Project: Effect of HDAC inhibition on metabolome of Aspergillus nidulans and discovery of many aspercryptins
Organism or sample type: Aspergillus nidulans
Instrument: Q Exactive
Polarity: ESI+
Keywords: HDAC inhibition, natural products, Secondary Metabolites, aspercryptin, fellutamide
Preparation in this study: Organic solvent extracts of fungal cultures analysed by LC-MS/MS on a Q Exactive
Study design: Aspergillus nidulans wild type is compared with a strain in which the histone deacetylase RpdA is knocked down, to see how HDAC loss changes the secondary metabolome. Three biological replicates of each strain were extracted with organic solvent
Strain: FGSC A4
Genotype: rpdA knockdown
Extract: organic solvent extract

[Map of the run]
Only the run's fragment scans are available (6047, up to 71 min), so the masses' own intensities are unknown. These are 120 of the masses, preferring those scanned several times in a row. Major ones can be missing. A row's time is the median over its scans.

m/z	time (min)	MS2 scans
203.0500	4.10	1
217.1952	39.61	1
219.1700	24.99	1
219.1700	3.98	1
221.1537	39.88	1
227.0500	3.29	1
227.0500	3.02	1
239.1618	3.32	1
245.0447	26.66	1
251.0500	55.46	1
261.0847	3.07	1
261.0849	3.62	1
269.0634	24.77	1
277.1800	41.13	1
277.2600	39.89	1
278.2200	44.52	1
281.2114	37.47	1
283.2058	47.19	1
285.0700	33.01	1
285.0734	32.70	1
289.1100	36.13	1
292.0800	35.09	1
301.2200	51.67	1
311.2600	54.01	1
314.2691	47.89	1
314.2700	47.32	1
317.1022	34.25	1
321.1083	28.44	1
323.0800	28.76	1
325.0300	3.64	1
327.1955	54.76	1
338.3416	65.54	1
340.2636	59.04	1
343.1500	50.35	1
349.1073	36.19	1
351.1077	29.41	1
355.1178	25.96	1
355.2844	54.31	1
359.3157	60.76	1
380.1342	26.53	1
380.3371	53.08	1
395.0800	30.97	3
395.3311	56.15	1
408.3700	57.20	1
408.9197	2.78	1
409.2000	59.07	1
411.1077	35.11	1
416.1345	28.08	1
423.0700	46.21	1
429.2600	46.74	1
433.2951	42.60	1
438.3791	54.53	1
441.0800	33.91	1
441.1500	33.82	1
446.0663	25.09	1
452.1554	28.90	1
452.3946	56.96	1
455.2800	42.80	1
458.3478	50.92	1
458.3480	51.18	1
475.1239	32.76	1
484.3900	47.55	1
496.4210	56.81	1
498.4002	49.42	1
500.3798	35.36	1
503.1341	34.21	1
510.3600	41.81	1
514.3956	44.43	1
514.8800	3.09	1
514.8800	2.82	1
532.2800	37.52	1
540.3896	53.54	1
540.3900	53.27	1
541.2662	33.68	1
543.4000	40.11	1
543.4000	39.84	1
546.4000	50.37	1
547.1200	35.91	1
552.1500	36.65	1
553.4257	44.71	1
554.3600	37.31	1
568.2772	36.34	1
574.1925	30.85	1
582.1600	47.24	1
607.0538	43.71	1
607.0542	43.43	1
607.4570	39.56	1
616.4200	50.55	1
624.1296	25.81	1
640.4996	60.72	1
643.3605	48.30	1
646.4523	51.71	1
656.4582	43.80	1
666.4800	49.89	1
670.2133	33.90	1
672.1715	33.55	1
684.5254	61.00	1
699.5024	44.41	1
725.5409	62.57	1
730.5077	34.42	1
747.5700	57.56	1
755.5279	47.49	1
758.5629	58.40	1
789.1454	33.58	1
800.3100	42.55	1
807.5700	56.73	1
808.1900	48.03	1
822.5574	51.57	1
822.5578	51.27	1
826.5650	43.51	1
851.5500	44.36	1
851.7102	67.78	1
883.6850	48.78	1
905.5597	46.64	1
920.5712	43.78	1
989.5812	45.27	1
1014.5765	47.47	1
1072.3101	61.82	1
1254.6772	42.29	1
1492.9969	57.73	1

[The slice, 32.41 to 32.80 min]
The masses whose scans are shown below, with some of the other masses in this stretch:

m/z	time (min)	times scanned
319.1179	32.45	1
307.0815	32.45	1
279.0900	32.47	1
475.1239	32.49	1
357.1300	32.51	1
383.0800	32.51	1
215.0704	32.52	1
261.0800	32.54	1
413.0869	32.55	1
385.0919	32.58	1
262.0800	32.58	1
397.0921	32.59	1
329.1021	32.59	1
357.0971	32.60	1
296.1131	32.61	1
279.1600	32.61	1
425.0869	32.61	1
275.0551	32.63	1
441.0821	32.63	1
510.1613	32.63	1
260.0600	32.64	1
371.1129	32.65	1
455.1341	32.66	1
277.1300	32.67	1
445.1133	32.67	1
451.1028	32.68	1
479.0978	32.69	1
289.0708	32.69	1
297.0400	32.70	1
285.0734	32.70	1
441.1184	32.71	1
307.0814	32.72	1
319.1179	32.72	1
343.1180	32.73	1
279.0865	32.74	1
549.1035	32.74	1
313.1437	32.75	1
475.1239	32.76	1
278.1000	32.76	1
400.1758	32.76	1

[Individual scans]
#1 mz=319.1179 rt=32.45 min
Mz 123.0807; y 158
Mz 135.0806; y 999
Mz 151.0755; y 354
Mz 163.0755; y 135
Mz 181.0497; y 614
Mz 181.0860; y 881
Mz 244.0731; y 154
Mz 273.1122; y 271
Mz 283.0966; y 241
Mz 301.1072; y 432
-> C17H19O6+; most likely C17H18O6 as [M+H]+. No structure assigned.
Peaks:
- 123.0807 C8H11O+
- 135.0806 C9H11O+
- 151.0755 C9H11O2+
- 163.0755 C10H11O2+
- 181.0497 C9H9O4+
- 181.0860 C10H13O3+
- 244.0731 C14H12O4+•
- 273.1122 C16H17O4+ loss of CH2O2
- 283.0966 C17H15O4+ loss of 2 H2O
- 301.1072 C17H17O5+ loss of H2O
Candidates for C17H18O6 [M+H]+, with the chance of each:
- 0.18 Versispiroketal A, CC1=CC(=O)C2(O)CC(C)(O)C1C21Oc2cc(C)cc(O)c2O1
- 0.82 not listed

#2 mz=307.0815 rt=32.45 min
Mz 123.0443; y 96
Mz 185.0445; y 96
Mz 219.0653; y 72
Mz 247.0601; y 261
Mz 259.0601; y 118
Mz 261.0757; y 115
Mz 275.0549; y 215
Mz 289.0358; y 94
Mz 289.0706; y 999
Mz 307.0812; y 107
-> C15H15O7+; most likely C15H14O7 as [M+H]+. No structure assigned.

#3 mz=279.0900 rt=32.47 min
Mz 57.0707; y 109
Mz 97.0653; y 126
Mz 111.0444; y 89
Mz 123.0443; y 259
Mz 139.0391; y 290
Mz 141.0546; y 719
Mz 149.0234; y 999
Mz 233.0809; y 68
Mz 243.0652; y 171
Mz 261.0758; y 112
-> By mass alone: 123.0443 C7H7O2+, 111.0444 C6H7O2+, 97.0653 C6H9O+. Ranked ion formulas (unconfirmed): C11H19O6S+, score 0.46.

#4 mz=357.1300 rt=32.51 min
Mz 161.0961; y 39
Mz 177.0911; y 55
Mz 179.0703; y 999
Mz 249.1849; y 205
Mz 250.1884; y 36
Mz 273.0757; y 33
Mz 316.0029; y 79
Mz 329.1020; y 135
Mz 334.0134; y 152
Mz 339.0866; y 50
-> Possibly a dimer of the ion at 179.0703. Ranked ion formulas (unconfirmed): C16H25N2O3S2+, score 0.14.

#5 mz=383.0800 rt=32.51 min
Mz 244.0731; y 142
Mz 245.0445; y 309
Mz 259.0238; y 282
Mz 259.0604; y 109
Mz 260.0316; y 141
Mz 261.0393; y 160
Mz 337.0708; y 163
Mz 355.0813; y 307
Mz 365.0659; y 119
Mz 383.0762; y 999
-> No annotation.

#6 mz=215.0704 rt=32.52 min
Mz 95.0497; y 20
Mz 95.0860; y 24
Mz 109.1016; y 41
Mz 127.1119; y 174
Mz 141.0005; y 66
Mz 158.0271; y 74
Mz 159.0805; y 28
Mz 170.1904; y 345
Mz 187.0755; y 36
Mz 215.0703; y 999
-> Tentative composition C13H11O3+. This spectrum alone may not be enough to confirm it.

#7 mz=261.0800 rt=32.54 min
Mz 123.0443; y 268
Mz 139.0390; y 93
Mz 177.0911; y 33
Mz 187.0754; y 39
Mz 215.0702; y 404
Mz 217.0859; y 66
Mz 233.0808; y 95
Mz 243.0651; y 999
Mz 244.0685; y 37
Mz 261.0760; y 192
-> Reads as calcium adduct ion (CaC13H17O3+).

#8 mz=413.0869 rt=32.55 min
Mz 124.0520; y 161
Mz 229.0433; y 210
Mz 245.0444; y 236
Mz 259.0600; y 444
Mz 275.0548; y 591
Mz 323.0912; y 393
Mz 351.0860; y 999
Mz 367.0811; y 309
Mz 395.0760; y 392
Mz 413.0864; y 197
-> Composition C21H17O9+; not identified further.

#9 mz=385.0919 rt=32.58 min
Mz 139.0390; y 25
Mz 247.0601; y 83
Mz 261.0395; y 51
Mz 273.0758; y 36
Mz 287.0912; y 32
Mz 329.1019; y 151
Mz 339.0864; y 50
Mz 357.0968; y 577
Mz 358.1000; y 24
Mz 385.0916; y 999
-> C20H17O8+; most likely C20H16O8 as [M+H]+. No structure assigned.
Peaks:
- 139.0390 C7H7O3+
- 247.0601 C13H11O5+
- 261.0395 C13H9O6+
- 273.0758 C15H13O5+
- 329.1019 C18H17O6+ loss of C2O2
- 339.0864 C19H15O6+ loss of CH2O2
- 357.0968 C19H17O7+ loss of CO
- 385.0916 C20H17O8+ (precursor)

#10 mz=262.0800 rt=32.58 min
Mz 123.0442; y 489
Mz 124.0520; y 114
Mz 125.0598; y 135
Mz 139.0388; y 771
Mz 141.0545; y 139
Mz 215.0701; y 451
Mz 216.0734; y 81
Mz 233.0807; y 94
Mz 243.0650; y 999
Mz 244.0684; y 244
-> By mass alone: 125.0598 C7H9O2+, 123.0442 C7H7O2+.

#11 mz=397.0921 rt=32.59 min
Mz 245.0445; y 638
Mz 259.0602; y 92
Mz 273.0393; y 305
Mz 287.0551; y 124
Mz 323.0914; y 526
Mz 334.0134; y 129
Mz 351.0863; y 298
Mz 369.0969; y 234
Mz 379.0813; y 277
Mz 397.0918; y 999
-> C21H17O8+; most likely C21H16O8 as [M+H]+. No structure assigned.
Peaks:
- 245.0445 C13H9O5+
- 259.0602 C14H11O5+
- 273.0393 C14H9O6+
- 287.0551 C15H11O6+
- 323.0914 C19H15O5+ loss of C2H2O3
- 351.0863 C20H15O6+ loss of CH2O2
- 369.0969 C20H17O7+ loss of CO
- 379.0813 C21H15O7+ loss of H2O
- 397.0918 C21H17O8+ (precursor)
Candidates for C21H16O8 [M+H]+, with the chance of each:
- 0.20 CC1=CC(=O)C2(O)C(=O)C3=C(O)C(=O)C4=C(Oc5cc(C)cc(O)c5O4)C3(C)C12
- 0.06 CC1=CC(=O)C2(O)C(=O)C3=C(O)C(=O)C4=C(Oc5c(O)cc(C)cc5O4)C3(C)C12
- 0.74 not listed

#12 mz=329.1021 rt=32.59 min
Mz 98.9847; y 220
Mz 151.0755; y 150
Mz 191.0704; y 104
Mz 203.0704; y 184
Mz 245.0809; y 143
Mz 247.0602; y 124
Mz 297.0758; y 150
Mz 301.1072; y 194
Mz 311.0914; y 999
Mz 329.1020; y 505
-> Composition C18H17O6+; not identified further.
Peaks:
- 151.0755 C9H11O2+
- 191.0704 C11H11O3+
- 203.0704 C12H11O3+
- 245.0809 C14H13O4+ loss of C4H4O2
- 247.0602 C13H11O5+ loss of C5H6O
- 297.0758 C17H13O5+ loss of CH4O
- 301.1072 C17H17O5+ loss of CO
- 311.0914 C18H15O5+ loss of H2O
- 329.1020 C18H17O6+ (precursor)

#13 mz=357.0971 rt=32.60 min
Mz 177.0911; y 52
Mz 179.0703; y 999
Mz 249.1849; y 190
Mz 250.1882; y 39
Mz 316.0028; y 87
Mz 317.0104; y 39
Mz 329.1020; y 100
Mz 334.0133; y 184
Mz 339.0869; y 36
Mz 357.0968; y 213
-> C19H17O7+; most likely C19H16O7 as [M+H]+. No structure assigned.
Peaks:
- 177.0911 C11H13O2+
- 179.0703 C10H11O3+
- 329.1020 C18H17O6+ loss of CO
- 357.0968 C19H17O7+ (precursor)

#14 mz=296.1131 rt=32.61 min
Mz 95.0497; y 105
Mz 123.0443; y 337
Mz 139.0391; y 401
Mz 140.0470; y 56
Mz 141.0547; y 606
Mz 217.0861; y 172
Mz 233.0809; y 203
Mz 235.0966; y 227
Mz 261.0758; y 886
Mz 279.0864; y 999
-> C14H18NO6+; most likely C14H14O6 as [M+NH4]+. No structure assigned.
Peaks:
- 95.0497 C6H7O+
- 123.0443 C7H7O2+
- 139.0391 C7H7O3+
- 141.0547 C7H9O3+
- 217.0861 C13H13O3+ loss of CH5NO3
- 233.0809 C13H13O4+ loss of CH5NO2
- 235.0966 C13H15O4+ loss of CH3NO2
- 261.0758 C14H13O5+ loss of H2O + NH3
- 279.0864 C14H15O6+ loss of NH3

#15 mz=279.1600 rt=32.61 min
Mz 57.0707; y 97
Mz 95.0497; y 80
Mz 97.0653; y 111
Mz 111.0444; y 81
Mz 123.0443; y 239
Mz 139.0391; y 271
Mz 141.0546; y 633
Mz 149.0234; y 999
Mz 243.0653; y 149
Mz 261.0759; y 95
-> C16H23O4+; most likely C16H22O4 as [M+H]+. No structure assigned.
Peaks:
- 57.0707 C4H9+
- 95.0497 C6H7O+
- 97.0653 C6H9O+
- 111.0444 C6H7O2+
- 123.0443 C7H7O2+
- 139.0391 C7H7O3+
- 141.0546 C7H9O3+
- 149.0234 C8H5O3+
Candidates for C16H22O4 [M+H]+, with the chance of each:
- 0.10 Dibutyl terephthalate, CCCCOC(=O)c1ccc(C(=O)OCCCC)cc1
- 0.04 dibutyl benzene-1,3-dicarboxylate, CCCCOC(=O)c1cccc(C(=O)OCCCC)c1
- 0.86 not listed

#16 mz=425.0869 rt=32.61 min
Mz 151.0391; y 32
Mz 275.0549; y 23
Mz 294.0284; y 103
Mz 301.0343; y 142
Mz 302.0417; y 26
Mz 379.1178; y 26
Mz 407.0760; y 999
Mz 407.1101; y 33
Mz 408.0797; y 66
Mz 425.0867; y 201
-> C22H17O9+; most likely C22H16O9 as [M+H]+. No structure assigned.
Peaks:
- 301.0343 C15H9O7+
- 407.0760 C22H15O8+ loss of H2O
- 425.0867 C22H17O9+ (precursor)

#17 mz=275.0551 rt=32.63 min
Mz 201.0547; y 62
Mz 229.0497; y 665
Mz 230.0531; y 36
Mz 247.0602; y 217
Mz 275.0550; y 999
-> Composition C14H11O6+; not identified further.
Peaks:
- 201.0547 C12H9O3+ loss of C2H2O3
- 229.0497 C13H9O4+ loss of CH2O2
- 247.0602 C13H11O5+ loss of CO
- 275.0550 C14H11O6+ (precursor)

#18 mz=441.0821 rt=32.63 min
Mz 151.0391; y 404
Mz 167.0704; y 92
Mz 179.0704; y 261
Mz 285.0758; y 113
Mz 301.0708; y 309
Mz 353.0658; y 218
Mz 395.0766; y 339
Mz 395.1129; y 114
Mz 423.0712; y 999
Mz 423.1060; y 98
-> Composition C22H17O10+; not identified further.
Peaks:
- 151.0391 C8H7O3+
- 179.0704 C10H11O3+
- 285.0758 C16H13O5+
- 301.0708 C16H13O6+
- 353.0658 C19H13O7+ loss of C3H4O3
- 395.0766 C21H15O8+ loss of CH2O2
- 423.0712 C22H15O9+ loss of H2O

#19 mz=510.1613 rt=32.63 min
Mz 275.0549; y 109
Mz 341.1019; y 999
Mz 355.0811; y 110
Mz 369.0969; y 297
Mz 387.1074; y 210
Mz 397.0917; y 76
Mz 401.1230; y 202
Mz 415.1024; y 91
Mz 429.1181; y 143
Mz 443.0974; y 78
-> C23H28NO12+; most likely C23H24O12 as [M+NH4]+. No structure assigned.
Peaks:
- 275.0549 C14H11O6+
- 341.1019 C19H17O6+
- 369.0969 C20H17O7+
- 387.1074 C20H19O8+
- 397.0917 C21H17O8+
- 401.1230 C21H21O8+
- 415.1024 C21H19O9+
- 429.1181 C22H21O9+
- 443.0974 C22H19O10+

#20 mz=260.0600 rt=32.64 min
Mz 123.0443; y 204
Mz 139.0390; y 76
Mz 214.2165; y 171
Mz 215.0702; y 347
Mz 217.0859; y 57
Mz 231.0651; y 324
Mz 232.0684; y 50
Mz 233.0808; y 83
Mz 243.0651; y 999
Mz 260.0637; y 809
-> Reads as metal adduct ion.

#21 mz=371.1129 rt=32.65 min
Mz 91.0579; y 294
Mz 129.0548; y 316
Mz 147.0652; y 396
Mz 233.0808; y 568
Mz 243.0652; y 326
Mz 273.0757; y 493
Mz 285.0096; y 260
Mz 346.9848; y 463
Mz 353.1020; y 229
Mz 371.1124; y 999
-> C20H19O7+; most likely C20H18O7 as [M+H]+. No structure assigned.
Peaks:
- 129.0548 C6H9O3+
- 147.0652 C6H11O4+
- 233.0808 C13H13O4+
- 243.0652 C14H11O4+
- 353.1020 C20H17O6+ loss of H2O
- 371.1124 C20H19O7+ (precursor)

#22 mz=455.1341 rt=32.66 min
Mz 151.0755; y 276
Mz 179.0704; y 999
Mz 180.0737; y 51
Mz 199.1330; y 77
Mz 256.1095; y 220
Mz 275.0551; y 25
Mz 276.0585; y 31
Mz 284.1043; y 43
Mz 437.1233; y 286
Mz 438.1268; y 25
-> Tentative composition C24H23O9+. This scan alone may not settle the call.
Peaks:
- 151.0755 C9H11O2+
- 179.0704 C10H11O3+
- 256.1095 C16H16O3+•
- 437.1233 C24H21O8+ loss of H2O

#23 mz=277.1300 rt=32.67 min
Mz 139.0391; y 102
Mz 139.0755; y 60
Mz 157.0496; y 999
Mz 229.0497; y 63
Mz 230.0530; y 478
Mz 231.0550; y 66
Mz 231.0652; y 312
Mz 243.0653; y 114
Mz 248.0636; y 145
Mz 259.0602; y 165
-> [M+H]+ of C12H20O7; a weak lead is Triethyl citrate, CCOC(=O)CC(O)(CC(=O)OCC)C(=O)OCC or something close to it.

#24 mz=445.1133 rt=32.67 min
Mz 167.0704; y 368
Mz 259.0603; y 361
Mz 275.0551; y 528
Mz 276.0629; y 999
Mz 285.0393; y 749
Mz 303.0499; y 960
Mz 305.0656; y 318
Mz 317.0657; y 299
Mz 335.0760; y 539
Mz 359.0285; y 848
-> C22H21O10+; most likely C22H20O10 as [M+H]+. No structure assigned.
Peaks:
- 167.0704 C9H11O3+
- 259.0603 C14H11O5+
- 275.0551 C14H11O6+
- 276.0629 C14H12O6+•
- 285.0393 C15H9O6+
- 303.0499 C15H11O7+
- 305.0656 C15H13O7+
- 317.0657 C16H13O7+
Candidates for C22H20O10 [M+H]+, with the chance of each:
- 0.15 JBIR-85, COc1cc(O)c2c(c1O)C(=O)C13CC4C(CC1C(C)=O)OC(=O)C4(OC)C(O)=C3C2=O
- 0.09 Enterocin, COc1cc(C2C3(O)C(O)C4CC2(O)C(O)(C(=O)O4)C3C(=O)c2ccccc2)oc(=O)c1
- 0.76 not listed

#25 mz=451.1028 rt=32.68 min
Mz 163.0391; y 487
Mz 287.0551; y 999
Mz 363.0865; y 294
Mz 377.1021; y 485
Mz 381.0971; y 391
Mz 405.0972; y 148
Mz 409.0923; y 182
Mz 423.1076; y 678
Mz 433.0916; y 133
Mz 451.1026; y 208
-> Composition C24H19O9+; not identified further.
Peaks:
- 163.0391 C9H7O3+
- 287.0551 C15H11O6+
- 363.0865 C21H15O6+ loss of C3H4O3
- 377.1021 C22H17O6+ loss of C2H2O3
- 381.0971 C21H17O7+ loss of C3H2O2
- 405.0972 C23H17O7+ loss of CH2O2
- 409.0923 C22H17O8+ loss of C2H2O
- 423.1076 C23H19O8+ loss of CO
- 451.1026 C24H19O9+ (precursor)

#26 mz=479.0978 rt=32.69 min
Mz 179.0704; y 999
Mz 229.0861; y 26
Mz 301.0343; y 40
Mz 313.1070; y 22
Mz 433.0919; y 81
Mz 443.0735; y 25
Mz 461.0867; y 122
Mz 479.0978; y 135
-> C19H12FN10O5+ fits the precursor's mass; [M+H]+ of C19H11FN10O5. Structure not assigned.
Peaks:
- 433.0919 C18H10FN10O3+ loss of CH2O2
- 461.0867 C19H10FN10O4+ loss of H2O
- 479.0978 C19H12FN10O5+ (precursor)

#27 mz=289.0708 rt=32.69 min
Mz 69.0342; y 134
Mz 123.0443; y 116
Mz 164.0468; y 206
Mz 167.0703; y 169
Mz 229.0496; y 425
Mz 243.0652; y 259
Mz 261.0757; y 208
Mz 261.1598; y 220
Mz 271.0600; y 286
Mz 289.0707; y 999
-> Composition C15H13O6+; not identified further.
Peaks:
- 69.0342 C4H5O+
- 123.0443 C7H7O2+
- 164.0468 C9H8O3+•
- 229.0496 C13H9O4+ loss of C2H4O2
- 243.0652 C14H11O4+ loss of CH2O2
- 261.0757 C14H13O5+ loss of CO
- 271.0600 C15H11O5+ loss of H2O
- 289.0707 C15H13O6+ (precursor)

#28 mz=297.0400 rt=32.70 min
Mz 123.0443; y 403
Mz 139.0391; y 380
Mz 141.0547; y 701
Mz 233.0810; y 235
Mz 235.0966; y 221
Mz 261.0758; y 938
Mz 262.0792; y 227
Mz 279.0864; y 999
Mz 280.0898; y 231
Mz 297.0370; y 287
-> By mass alone: 141.0547 C7H9O3+, 139.0391 C7H7O3+.

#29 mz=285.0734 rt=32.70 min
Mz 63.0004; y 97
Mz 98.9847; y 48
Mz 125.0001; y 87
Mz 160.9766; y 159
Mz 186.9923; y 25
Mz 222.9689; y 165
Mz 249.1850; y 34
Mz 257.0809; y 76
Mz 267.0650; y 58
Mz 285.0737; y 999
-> Tentative composition C14H14NaO5+. This ion alone may not settle the call.

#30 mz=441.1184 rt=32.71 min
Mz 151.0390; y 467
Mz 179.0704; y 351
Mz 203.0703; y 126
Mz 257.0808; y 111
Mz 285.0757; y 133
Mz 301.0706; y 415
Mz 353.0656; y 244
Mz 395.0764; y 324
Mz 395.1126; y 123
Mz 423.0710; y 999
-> C23H21O9+; most likely C23H20O9 as [M+H]+. No structure assigned.
Peaks:
- 151.0390 C8H7O3+
- 179.0704 C10H11O3+
- 203.0703 C12H11O3+
- 257.0808 C15H13O4+
- 285.0757 C16H13O5+
- 301.0706 C16H13O6+
- 353.0656 C19H13O7+ loss of C4H8O2
- 395.0764 C21H15O8+ loss of C2H6O
- 395.1126 C22H19O7+ loss of CH2O2

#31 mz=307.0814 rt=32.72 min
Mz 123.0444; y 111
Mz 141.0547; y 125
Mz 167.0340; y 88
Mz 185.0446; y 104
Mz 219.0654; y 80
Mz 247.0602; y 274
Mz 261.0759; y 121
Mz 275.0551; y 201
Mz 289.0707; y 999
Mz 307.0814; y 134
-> C15H15O7+; most likely C15H14O7 as [M+H]+. No structure assigned.
Peaks:
- 123.0444 C7H7O2+
- 141.0547 C7H9O3+
- 167.0340 C8H7O4+
- 185.0446 C8H9O5+
- 219.0654 C12H11O4+ loss of C3H4O3
- 247.0602 C13H11O5+ loss of C2H4O2
- 261.0759 C14H13O5+ loss of CH2O2
- 275.0551 C14H11O6+ loss of CH4O
- 289.0707 C15H13O6+ loss of H2O
- 307.0814 C15H15O7+ (precursor)

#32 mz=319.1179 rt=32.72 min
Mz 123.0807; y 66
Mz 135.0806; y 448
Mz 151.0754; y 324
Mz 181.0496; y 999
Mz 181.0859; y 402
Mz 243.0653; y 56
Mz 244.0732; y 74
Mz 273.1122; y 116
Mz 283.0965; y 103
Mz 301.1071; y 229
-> C17H19O6+; most likely C17H18O6 as [M+H]+. No structure assigned.
Peaks:
- 123.0807 C8H11O+
- 135.0806 C9H11O+
- 151.0754 C9H11O2+
- 181.0496 C9H9O4+
- 181.0859 C10H13O3+
- 243.0653 C14H11O4+ loss of C3H8O2
- 273.1122 C16H17O4+ loss of CH2O2
- 283.0965 C17H15O4+ loss of 2 H2O
- 301.1071 C17H17O5+ loss of H2O
Candidates for C17H18O6 [M+H]+, with the chance of each:
- 0.18 Versispiroketal A, CC1=CC(=O)C2(O)CC(C)(O)C1C21Oc2cc(C)cc(O)c2O1
- 0.82 not listed

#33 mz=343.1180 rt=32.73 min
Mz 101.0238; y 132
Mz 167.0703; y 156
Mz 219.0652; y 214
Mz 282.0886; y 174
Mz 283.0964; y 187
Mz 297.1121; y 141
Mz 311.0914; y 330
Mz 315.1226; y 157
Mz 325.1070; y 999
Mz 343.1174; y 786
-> [M+H]+ of C19H18O6; a weak lead is 12a-HYDROXY-5-DEOXYDEHYDROMUNDUSERONE, COc1ccc2c(c1)OC1(O)COc3cc(OC)c(OC)cc3C1=C2 or something close to it.
Peaks:
- 101.0238 C4H5O3+
- 167.0703 C9H11O3+
- 219.0652 C12H11O4+
- 282.0886 C17H14O4+•
- 283.0964 C17H15O4+ loss of C2H4O2
- 297.1121 C18H17O4+ loss of CH2O2
- 311.0914 C18H15O5+ loss of CH4O
- 325.1070 C19H17O5+ loss of H2O
- 343.1174 C19H19O6+ (precursor)
Candidates for C19H18O6 [M+H]+, with the chance of each:
- 0.15 12a-HYDROXY-5-DEOXYDEHYDROMUNDUSERONE, COc1ccc2c(c1)OC1(O)COc3cc(OC)c(OC)cc3C1=C2
- 0.85 not listed

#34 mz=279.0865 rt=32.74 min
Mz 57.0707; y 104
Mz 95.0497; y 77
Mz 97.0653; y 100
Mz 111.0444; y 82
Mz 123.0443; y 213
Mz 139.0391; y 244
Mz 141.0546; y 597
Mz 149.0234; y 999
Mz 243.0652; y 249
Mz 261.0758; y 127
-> Composition C14H15O6+; not identified further.
Peaks:
- 57.0707 C4H9+
- 95.0497 C6H7O+
- 97.0653 C6H9O+
- 111.0444 C6H7O2+
- 123.0443 C7H7O2+
- 139.0391 C7H7O3+
- 141.0546 C7H9O3+
- 149.0234 C8H5O3+
- 243.0652 C14H11O4+ loss of 2 H2O
- 261.0758 C14H13O5+ loss of H2O

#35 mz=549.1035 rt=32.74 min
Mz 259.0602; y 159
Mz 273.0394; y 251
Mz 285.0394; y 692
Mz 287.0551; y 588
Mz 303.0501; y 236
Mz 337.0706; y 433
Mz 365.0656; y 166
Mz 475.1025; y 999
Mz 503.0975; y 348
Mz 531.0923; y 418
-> Precursor ion composition C28H21O12+; no structure assigned.
Peaks:
- 259.0602 C14H11O5+
- 273.0394 C14H9O6+
- 285.0394 C15H9O6+
- 287.0551 C15H11O6+
- 303.0501 C15H11O7+
- 337.0706 C19H13O6+
- 365.0656 C20H13O7+
- 475.1025 C26H19O9+ loss of C2H2O3
- 503.0975 C27H19O10+ loss of CH2O2
- 531.0923 C28H19O11+ loss of H2O

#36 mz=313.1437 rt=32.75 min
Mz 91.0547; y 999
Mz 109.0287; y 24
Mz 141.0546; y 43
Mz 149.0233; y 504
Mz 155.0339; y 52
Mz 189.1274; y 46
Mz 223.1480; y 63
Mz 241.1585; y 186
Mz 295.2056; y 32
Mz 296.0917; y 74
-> Composition C19H21O4+; not identified further. Class: Benzene and substituted derivatives.
Peaks:
- 91.0547 C7H7+
- 141.0546 C7H9O3+
- 149.0233 C8H5O3+
- 155.0339 C7H7O4+
- 189.1274 C13H17O+
- 223.1480 C17H19+ loss of C2H2O4
- 241.1585 C17H21O+ loss of C2O3

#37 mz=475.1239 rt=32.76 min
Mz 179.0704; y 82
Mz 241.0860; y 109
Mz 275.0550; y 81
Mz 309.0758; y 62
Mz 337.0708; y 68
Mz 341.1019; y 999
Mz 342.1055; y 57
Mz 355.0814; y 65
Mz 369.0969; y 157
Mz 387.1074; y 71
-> C23H23O11+; most likely C23H22O11 as [M+H]+. No structure assigned.
Peaks:
- 179.0704 C10H11O3+
- 241.0860 C15H13O3+
- 275.0550 C14H11O6+
- 309.0758 C18H13O5+
- 337.0708 C19H13O6+
- 341.1019 C19H17O6+
- 355.0814 C19H15O7+
- 369.0969 C20H17O7+
- 387.1074 C20H19O8+ loss of C3H4O3

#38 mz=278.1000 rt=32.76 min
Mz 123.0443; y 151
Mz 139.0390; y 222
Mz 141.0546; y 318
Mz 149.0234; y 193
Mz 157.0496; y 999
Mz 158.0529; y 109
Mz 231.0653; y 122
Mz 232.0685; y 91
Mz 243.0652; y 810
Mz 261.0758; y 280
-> By mass alone: 139.0390 C7H7O3+, 123.0443 C7H7O2+.

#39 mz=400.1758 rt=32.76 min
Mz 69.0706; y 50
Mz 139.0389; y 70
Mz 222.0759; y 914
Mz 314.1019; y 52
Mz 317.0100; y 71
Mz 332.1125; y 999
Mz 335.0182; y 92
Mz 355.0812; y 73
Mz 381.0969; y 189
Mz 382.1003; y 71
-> C22H26NO6+; most likely C22H25NO6 as [M+H]+. No structure assigned.

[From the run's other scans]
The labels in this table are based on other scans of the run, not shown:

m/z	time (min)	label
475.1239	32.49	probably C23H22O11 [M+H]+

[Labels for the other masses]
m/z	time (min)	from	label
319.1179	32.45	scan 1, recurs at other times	probably C17H18O6 [M+H]+ (perhaps background, or a peak's tail)
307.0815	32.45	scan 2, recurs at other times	probably C15H14O7 [M+H]+ (perhaps background, or a peak's tail)
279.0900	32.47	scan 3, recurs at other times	unlabelled (perhaps background, or a peak's tail)
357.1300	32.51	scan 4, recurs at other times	unlabelled (perhaps background, or a peak's tail)
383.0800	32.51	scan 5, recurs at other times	unlabelled (perhaps background, or a peak's tail)
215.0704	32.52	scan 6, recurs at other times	tentatively C13H11O3+ (perhaps background, or a peak's tail)
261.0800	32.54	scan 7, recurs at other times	probably a calcium adduct ion (perhaps background, or a peak's tail)
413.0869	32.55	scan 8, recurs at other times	probably C21H17O9+ (perhaps background, or a peak's tail)
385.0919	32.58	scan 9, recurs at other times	probably C20H16O8 [M+H]+ (perhaps background, or a peak's tail)
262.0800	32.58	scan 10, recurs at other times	unlabelled (perhaps background, or a peak's tail)
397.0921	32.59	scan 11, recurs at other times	probably C21H16O8 [M+H]+ (perhaps background, or a peak's tail)
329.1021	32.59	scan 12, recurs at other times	C18H17O6+ (perhaps background, or a peak's tail)
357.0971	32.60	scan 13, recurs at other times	probably C19H16O7 [M+H]+ (perhaps background, or a peak's tail)
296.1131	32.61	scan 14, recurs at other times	probably C14H14O6 [M+NH4]+ (perhaps background, or a peak's tail)
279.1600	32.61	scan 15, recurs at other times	probably C16H22O4 [M+H]+ (perhaps background, or a peak's tail)
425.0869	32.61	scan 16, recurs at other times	probably C22H16O9 [M+H]+ (perhaps background, or a peak's tail)
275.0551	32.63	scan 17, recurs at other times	C14H11O6+ (perhaps background, or a peak's tail)
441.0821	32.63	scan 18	C22H17O10+
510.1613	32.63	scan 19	probably C23H24O12 [M+NH4]+
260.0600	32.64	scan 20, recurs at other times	probably a metal adduct ion (perhaps background, or a peak's tail)
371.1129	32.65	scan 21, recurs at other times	probably C20H18O7 [M+H]+ (perhaps background, or a peak's tail)
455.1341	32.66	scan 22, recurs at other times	tentatively C24H23O9+ (perhaps background, or a peak's tail)
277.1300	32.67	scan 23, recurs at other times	tentatively Triethyl citrate or an isomer, C12H20O7 [M+H]+, usually a lab contaminant (perhaps background, or a peak's tail)
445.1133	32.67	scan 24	probably C22H20O10 [M+H]+
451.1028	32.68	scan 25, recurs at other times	C24H19O9+ (perhaps background, or a peak's tail)
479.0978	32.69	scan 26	probably C19H11FN10O5 [M+H]+
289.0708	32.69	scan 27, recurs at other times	C15H13O6+ (perhaps background, or a peak's tail)
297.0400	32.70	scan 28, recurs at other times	unlabelled (perhaps background, or a peak's tail)
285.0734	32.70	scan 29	tentatively C14H14NaO5+
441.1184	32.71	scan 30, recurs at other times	probably C23H20O9 [M+H]+ (perhaps background, or a peak's tail)
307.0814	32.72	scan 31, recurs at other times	probably C15H14O7 [M+H]+ (perhaps background, or a peak's tail)
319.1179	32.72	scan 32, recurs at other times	probably C17H18O6 [M+H]+ (perhaps background, or a peak's tail)
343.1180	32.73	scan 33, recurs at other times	tentatively 12a-HYDROXY-5-DEOXYDEHYDROMUNDUSERONE or an isomer, C19H18O6 [M+H]+ (perhaps background, or a peak's tail)
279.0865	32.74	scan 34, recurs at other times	C14H15O6+ (perhaps background, or a peak's tail)
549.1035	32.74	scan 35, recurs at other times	C28H21O12+ (perhaps background, or a peak's tail)
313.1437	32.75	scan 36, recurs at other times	C19H21O4+ (perhaps background, or a peak's tail)
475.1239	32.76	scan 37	probably C23H22O11 [M+H]+
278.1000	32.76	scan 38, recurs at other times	unlabelled (perhaps background, or a peak's tail)
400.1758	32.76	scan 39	probably C22H25NO6 [M+H]+